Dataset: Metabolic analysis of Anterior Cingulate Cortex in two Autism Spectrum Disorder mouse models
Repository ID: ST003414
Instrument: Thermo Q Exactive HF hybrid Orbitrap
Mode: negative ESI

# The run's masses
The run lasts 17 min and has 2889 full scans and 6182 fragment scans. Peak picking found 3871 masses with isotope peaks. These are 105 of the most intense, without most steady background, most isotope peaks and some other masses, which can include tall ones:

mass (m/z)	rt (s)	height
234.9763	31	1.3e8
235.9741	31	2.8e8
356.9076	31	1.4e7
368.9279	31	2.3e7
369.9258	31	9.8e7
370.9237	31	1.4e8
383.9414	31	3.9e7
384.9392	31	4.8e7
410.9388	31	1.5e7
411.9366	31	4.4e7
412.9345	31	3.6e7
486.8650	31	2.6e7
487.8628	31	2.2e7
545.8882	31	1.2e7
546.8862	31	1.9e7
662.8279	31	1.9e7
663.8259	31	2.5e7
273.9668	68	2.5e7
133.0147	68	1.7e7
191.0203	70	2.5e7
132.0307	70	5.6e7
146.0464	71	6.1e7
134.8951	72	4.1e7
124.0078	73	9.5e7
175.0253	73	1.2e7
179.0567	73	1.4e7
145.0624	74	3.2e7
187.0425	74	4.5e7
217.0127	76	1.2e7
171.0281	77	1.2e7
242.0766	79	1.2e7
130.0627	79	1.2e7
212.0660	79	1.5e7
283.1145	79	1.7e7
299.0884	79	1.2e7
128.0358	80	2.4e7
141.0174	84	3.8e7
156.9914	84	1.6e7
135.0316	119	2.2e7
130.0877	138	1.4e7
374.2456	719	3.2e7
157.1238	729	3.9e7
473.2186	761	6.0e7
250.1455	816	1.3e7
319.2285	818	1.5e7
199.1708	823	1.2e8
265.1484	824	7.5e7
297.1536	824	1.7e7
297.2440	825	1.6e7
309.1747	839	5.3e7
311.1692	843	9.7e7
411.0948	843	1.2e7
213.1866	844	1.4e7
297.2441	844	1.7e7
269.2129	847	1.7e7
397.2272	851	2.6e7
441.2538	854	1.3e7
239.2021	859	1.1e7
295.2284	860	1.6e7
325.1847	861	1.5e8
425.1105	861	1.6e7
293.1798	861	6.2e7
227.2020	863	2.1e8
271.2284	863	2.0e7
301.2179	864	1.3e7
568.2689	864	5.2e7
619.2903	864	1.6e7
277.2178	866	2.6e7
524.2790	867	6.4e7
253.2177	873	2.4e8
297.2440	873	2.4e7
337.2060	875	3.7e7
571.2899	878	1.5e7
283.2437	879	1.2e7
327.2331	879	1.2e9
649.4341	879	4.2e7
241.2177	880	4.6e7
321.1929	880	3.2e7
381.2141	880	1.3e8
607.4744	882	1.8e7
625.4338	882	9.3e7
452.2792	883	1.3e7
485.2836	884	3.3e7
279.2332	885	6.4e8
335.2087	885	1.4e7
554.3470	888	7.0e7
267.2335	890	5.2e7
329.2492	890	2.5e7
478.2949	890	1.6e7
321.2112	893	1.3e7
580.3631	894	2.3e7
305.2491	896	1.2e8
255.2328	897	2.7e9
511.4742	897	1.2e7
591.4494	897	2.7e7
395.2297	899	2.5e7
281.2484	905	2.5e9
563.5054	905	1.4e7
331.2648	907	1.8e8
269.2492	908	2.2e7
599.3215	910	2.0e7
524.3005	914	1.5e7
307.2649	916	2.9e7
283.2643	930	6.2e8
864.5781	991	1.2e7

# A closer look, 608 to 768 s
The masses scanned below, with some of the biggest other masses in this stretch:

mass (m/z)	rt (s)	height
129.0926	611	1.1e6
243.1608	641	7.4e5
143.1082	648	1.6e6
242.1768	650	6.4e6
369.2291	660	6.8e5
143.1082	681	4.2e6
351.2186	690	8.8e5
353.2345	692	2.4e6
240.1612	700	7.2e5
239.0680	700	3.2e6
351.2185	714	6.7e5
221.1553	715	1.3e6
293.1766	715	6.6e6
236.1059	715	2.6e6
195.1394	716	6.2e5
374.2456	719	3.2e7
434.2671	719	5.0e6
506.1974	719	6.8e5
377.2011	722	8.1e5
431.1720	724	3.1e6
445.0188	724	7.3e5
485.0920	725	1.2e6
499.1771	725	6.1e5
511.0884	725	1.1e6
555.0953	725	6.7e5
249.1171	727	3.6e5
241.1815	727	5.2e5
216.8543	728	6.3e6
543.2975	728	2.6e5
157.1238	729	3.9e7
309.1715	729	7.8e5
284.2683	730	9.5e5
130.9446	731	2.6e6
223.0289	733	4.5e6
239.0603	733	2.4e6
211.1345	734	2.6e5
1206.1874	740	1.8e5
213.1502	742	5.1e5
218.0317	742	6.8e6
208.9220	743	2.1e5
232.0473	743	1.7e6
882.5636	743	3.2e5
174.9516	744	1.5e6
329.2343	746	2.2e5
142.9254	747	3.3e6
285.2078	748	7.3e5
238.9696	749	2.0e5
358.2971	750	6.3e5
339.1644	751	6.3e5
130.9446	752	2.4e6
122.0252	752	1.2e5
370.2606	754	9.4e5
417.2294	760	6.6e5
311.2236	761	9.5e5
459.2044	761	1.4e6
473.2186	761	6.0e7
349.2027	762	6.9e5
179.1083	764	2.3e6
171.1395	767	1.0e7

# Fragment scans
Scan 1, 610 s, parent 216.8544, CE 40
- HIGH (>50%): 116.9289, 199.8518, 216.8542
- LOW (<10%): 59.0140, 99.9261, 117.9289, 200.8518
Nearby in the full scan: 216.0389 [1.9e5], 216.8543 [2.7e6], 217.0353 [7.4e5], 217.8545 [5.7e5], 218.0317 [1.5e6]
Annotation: Likely inorganic or metal-containing ion.

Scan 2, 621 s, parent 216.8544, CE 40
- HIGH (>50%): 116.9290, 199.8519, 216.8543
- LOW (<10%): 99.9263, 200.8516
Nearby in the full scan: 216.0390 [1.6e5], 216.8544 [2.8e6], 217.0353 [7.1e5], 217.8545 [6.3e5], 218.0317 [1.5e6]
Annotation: Likely inorganic or metal-containing ion.

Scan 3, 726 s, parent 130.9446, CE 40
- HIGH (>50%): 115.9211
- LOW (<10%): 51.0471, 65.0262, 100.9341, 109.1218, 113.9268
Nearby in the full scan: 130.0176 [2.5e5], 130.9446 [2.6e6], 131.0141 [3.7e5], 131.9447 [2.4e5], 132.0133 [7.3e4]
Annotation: Likely inorganic or metal-containing ion.

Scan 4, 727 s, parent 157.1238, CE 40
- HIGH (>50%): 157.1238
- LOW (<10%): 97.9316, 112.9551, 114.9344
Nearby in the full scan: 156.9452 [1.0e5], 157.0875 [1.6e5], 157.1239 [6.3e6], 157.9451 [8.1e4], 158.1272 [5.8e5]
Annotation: Ion C9H17O2-, likely [M-H]- of C9H18O2; structure open.

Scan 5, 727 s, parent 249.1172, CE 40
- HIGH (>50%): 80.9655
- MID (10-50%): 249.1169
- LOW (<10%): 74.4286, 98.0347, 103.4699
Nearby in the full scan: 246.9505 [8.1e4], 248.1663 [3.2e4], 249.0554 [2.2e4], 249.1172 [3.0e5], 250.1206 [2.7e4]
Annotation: Best ion formula, uncertain: C11H21O4S-. A better scan would help confirm this.
Peaks: 249.1169 precursor; 80.9655 HO3S-

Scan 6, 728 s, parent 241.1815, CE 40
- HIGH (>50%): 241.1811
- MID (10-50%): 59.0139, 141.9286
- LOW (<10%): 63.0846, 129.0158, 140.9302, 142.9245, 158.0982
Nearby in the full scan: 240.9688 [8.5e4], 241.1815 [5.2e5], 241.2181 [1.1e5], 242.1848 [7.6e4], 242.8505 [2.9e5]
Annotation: The ion is C14H25O3-. A better scan would help confirm this.

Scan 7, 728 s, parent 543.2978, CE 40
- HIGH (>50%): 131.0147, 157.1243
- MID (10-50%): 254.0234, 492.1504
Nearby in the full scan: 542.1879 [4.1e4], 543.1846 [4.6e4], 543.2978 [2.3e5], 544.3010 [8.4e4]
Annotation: Best ion formula, uncertain: C31H43O8-.
Structure candidates for C31H44O8 [M-H]-, most likely first: Meproscillarin, COC1C(C)OC(OC2C=C3CCC4C(CCC5(C)C(c6ccc(=O)oc6)CCC45O)C3(C)CC2)C(O)C1O (0.10); not listed (0.90)
Peaks: 157.1243 C9H17O2-

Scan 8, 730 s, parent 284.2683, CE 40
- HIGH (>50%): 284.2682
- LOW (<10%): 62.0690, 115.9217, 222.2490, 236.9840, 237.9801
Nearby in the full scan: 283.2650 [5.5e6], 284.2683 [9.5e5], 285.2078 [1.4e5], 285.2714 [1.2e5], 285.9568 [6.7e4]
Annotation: Best ion formula, uncertain: C18H35O2-. The selected precursor is its M+1 isotope peak.

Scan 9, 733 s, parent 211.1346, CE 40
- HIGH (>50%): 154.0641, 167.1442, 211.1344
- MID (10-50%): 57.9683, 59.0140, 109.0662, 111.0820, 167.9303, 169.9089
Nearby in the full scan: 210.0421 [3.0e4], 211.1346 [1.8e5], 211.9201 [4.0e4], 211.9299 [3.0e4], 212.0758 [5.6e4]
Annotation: Ion C12H19O3-, likely [M-H]- of C12H20O3; structure open.
Structure candidates for C12H20O3 [M-H]-, most likely first: 3,3-dibutyloxolane-2,5-dione, CCCCC1(CCCC)CC(=O)OC1=O (0.09); 3,4-ditert-butyloxolane-2,5-dione, CC(C)(C)C1C(=O)OC(=O)C1C(C)(C)C (0.06); 3,3-bis(2-methylpropyl)oxolane-2,5-dione, CC(C)CC1(CC(C)C)CC(=O)OC1=O (0.05); not listed (0.80)
Peaks: 211.1344 precursor; 167.1442 C11H19O- (CO2 lost); 154.0641 C8H10O3-•; 111.0820 C7H11O-; 109.0662 C7H9O-; 59.0140 C2H3O2-

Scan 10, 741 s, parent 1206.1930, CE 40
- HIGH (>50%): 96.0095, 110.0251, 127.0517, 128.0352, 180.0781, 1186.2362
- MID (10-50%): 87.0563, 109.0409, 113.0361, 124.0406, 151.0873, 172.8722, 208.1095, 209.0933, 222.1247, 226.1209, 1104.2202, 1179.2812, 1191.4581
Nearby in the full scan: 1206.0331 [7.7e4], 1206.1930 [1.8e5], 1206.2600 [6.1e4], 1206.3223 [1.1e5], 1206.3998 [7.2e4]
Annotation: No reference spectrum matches. No formula scored well. The spectrum may be mixed.

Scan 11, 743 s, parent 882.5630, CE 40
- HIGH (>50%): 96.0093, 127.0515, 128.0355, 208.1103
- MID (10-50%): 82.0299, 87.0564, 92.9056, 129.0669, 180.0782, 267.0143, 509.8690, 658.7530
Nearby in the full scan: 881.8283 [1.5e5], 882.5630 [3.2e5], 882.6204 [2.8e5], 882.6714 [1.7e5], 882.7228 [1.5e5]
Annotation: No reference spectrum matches. No formula scored well. The spectrum may be mixed.

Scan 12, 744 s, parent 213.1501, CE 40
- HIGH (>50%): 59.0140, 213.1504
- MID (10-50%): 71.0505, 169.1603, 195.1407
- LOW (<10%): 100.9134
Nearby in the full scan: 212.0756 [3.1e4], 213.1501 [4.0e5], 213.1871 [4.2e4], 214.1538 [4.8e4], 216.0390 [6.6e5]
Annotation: Ion C12H21O3-, likely [M-H]- of C12H22O3; structure open.
Peaks: 213.1504 precursor; 169.1603 C11H21O- (CO2 lost); 71.0505 C4H7O-; 59.0140 C2H3O2-

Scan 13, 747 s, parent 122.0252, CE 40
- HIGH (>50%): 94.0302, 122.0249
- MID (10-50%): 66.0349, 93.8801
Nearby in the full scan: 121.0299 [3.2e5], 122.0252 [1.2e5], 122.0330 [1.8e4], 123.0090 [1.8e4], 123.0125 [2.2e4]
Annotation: Ion C6H4NO2-, likely [M-H]- of C6H5NO2; structure open.
Structure candidates for C6H5NO2 [M-H]-, most likely first: 3-Hydroxyisonicotinaldehyde, O=Cc1ccncc1O (0.07); 4-oxo-1H-pyridine-2-carbaldehyde, O=Cc1cc(=O)cc[nH]1 (0.04); 2-methylpyridine-3,4-dione, CC1=NC=CC(=O)C1=O (0.04); not listed (0.85)
Peaks: 122.0249 precursor; 94.0302 C5H4NO- (CO lost); 66.0349 C4H4N- (C2O2 lost)

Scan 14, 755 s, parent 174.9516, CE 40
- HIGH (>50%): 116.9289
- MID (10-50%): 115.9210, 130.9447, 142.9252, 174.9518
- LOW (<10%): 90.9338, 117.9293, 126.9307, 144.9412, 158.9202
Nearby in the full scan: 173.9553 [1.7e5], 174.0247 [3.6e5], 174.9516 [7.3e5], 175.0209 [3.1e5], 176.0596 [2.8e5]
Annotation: Likely inorganic or metal-containing ion.

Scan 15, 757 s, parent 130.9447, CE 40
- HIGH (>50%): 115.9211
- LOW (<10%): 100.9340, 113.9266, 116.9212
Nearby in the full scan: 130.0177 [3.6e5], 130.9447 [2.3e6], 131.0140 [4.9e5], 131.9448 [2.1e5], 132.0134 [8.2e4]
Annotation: Likely inorganic or metal-containing ion.

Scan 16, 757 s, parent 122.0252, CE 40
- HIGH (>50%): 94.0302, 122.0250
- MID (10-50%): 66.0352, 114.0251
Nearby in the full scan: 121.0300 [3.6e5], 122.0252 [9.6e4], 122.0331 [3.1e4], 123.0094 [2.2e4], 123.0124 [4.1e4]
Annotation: Ion C6H4NO2-, likely [M-H]- of C6H5NO2; structure open.
Structure candidates for C6H5NO2 [M-H]-, most likely first: 1-ethenylpyrrole-2,3-dione, C=CN1C=CC(=O)C1=O (0.10); 3H-pyrrole-2,4-dicarbaldehyde, O=CC1=CN=C(C=O)C1 (0.04); 3-Hydroxyisonicotinaldehyde, O=Cc1ccncc1O (0.04); 5-hydroxypyridine-2-carbaldehyde, O=Cc1ccc(O)cn1 (0.03); not listed (0.79)
Peaks: 122.0250 precursor; 94.0302 C5H4NO- (CO lost); 66.0352 C4H4N- (C2O2 lost)

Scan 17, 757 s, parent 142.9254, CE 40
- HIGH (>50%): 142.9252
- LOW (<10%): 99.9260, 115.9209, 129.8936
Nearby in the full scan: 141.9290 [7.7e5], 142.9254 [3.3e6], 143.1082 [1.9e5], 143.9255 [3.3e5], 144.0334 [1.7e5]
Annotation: Best ion formula, uncertain: C3BrN2-. A better scan would help confirm this.

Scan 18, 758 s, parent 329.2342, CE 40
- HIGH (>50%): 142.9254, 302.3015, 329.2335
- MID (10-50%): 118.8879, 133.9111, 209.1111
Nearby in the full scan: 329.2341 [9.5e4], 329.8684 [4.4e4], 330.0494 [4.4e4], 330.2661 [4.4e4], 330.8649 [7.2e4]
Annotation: Best ion formula, uncertain: C18H33O5-. Much of the strong signal is not assigned to this ion.

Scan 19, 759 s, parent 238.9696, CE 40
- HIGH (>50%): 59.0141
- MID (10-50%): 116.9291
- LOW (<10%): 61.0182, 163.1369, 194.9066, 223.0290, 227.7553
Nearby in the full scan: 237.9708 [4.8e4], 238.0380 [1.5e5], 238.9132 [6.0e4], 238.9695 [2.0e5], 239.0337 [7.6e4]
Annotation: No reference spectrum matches. Ranked ion formulas (unconfirmed): C6H7O6S2- 0.15. The spectrum may be mixed.

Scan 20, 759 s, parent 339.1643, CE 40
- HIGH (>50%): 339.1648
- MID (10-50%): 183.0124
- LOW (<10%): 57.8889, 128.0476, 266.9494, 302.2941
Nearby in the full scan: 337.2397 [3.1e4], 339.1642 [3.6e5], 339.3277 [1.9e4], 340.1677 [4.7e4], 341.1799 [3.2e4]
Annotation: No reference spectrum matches. Ranked ion formulas (unconfirmed): C18H27O4S- 0.15.

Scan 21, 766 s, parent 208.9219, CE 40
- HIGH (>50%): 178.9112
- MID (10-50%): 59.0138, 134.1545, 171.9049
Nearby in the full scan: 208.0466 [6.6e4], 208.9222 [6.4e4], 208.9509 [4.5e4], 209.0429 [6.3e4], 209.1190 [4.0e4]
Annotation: Likely inorganic or metal-containing ion. The spectrum may be mixed.

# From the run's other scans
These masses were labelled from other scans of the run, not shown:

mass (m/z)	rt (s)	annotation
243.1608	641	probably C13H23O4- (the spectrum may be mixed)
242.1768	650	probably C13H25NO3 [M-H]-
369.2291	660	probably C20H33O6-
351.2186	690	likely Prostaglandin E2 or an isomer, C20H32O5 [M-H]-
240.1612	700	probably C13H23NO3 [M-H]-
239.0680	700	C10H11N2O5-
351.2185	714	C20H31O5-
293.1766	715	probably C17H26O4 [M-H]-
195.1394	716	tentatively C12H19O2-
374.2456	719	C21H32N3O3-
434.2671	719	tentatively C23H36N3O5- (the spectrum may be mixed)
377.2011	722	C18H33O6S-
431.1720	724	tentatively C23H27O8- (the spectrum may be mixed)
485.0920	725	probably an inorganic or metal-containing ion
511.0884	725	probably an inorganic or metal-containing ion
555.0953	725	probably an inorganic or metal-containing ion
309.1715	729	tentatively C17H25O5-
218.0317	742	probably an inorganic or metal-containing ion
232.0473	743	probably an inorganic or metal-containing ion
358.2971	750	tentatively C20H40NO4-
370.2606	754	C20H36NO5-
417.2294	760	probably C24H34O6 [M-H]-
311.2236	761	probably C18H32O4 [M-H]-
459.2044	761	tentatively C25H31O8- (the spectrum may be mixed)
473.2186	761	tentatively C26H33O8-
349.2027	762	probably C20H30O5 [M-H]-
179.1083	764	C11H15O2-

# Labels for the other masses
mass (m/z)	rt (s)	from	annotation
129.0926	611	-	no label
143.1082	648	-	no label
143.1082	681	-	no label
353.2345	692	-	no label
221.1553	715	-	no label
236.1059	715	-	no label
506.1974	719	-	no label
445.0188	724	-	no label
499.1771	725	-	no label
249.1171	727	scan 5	tentatively C11H21O4S-
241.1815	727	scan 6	probably C14H25O3-
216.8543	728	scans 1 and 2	probably an inorganic or metal-containing ion
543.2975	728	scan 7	tentatively C31H43O8-
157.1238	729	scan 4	probably C9H18O2 [M-H]-
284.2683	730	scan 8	perhaps an isotope peak of C18H35O2-
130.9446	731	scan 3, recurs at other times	probably an inorganic or metal-containing ion (perhaps background, or a peak's tail)
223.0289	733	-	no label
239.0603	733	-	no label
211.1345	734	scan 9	probably C12H20O3 [M-H]-
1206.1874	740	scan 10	no label
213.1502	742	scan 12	probably C12H22O3 [M-H]-
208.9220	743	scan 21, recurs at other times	probably an inorganic or metal-containing ion (perhaps background, or a peak's tail)
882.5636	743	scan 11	no label
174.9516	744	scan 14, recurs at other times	probably an inorganic or metal-containing ion (perhaps background, or a peak's tail)
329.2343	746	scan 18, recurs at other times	tentatively C18H33O5- (the spectrum may be mixed) (perhaps background, or a peak's tail)
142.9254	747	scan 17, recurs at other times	tentatively C3BrN2- (perhaps background, or a peak's tail)
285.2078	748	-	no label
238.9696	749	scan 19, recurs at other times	no label (perhaps background, or a peak's tail)
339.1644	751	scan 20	no label
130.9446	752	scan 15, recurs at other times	probably an inorganic or metal-containing ion (perhaps background, or a peak's tail)
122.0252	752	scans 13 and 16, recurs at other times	probably C6H5NO2 [M-H]- (perhaps background, or a peak's tail)
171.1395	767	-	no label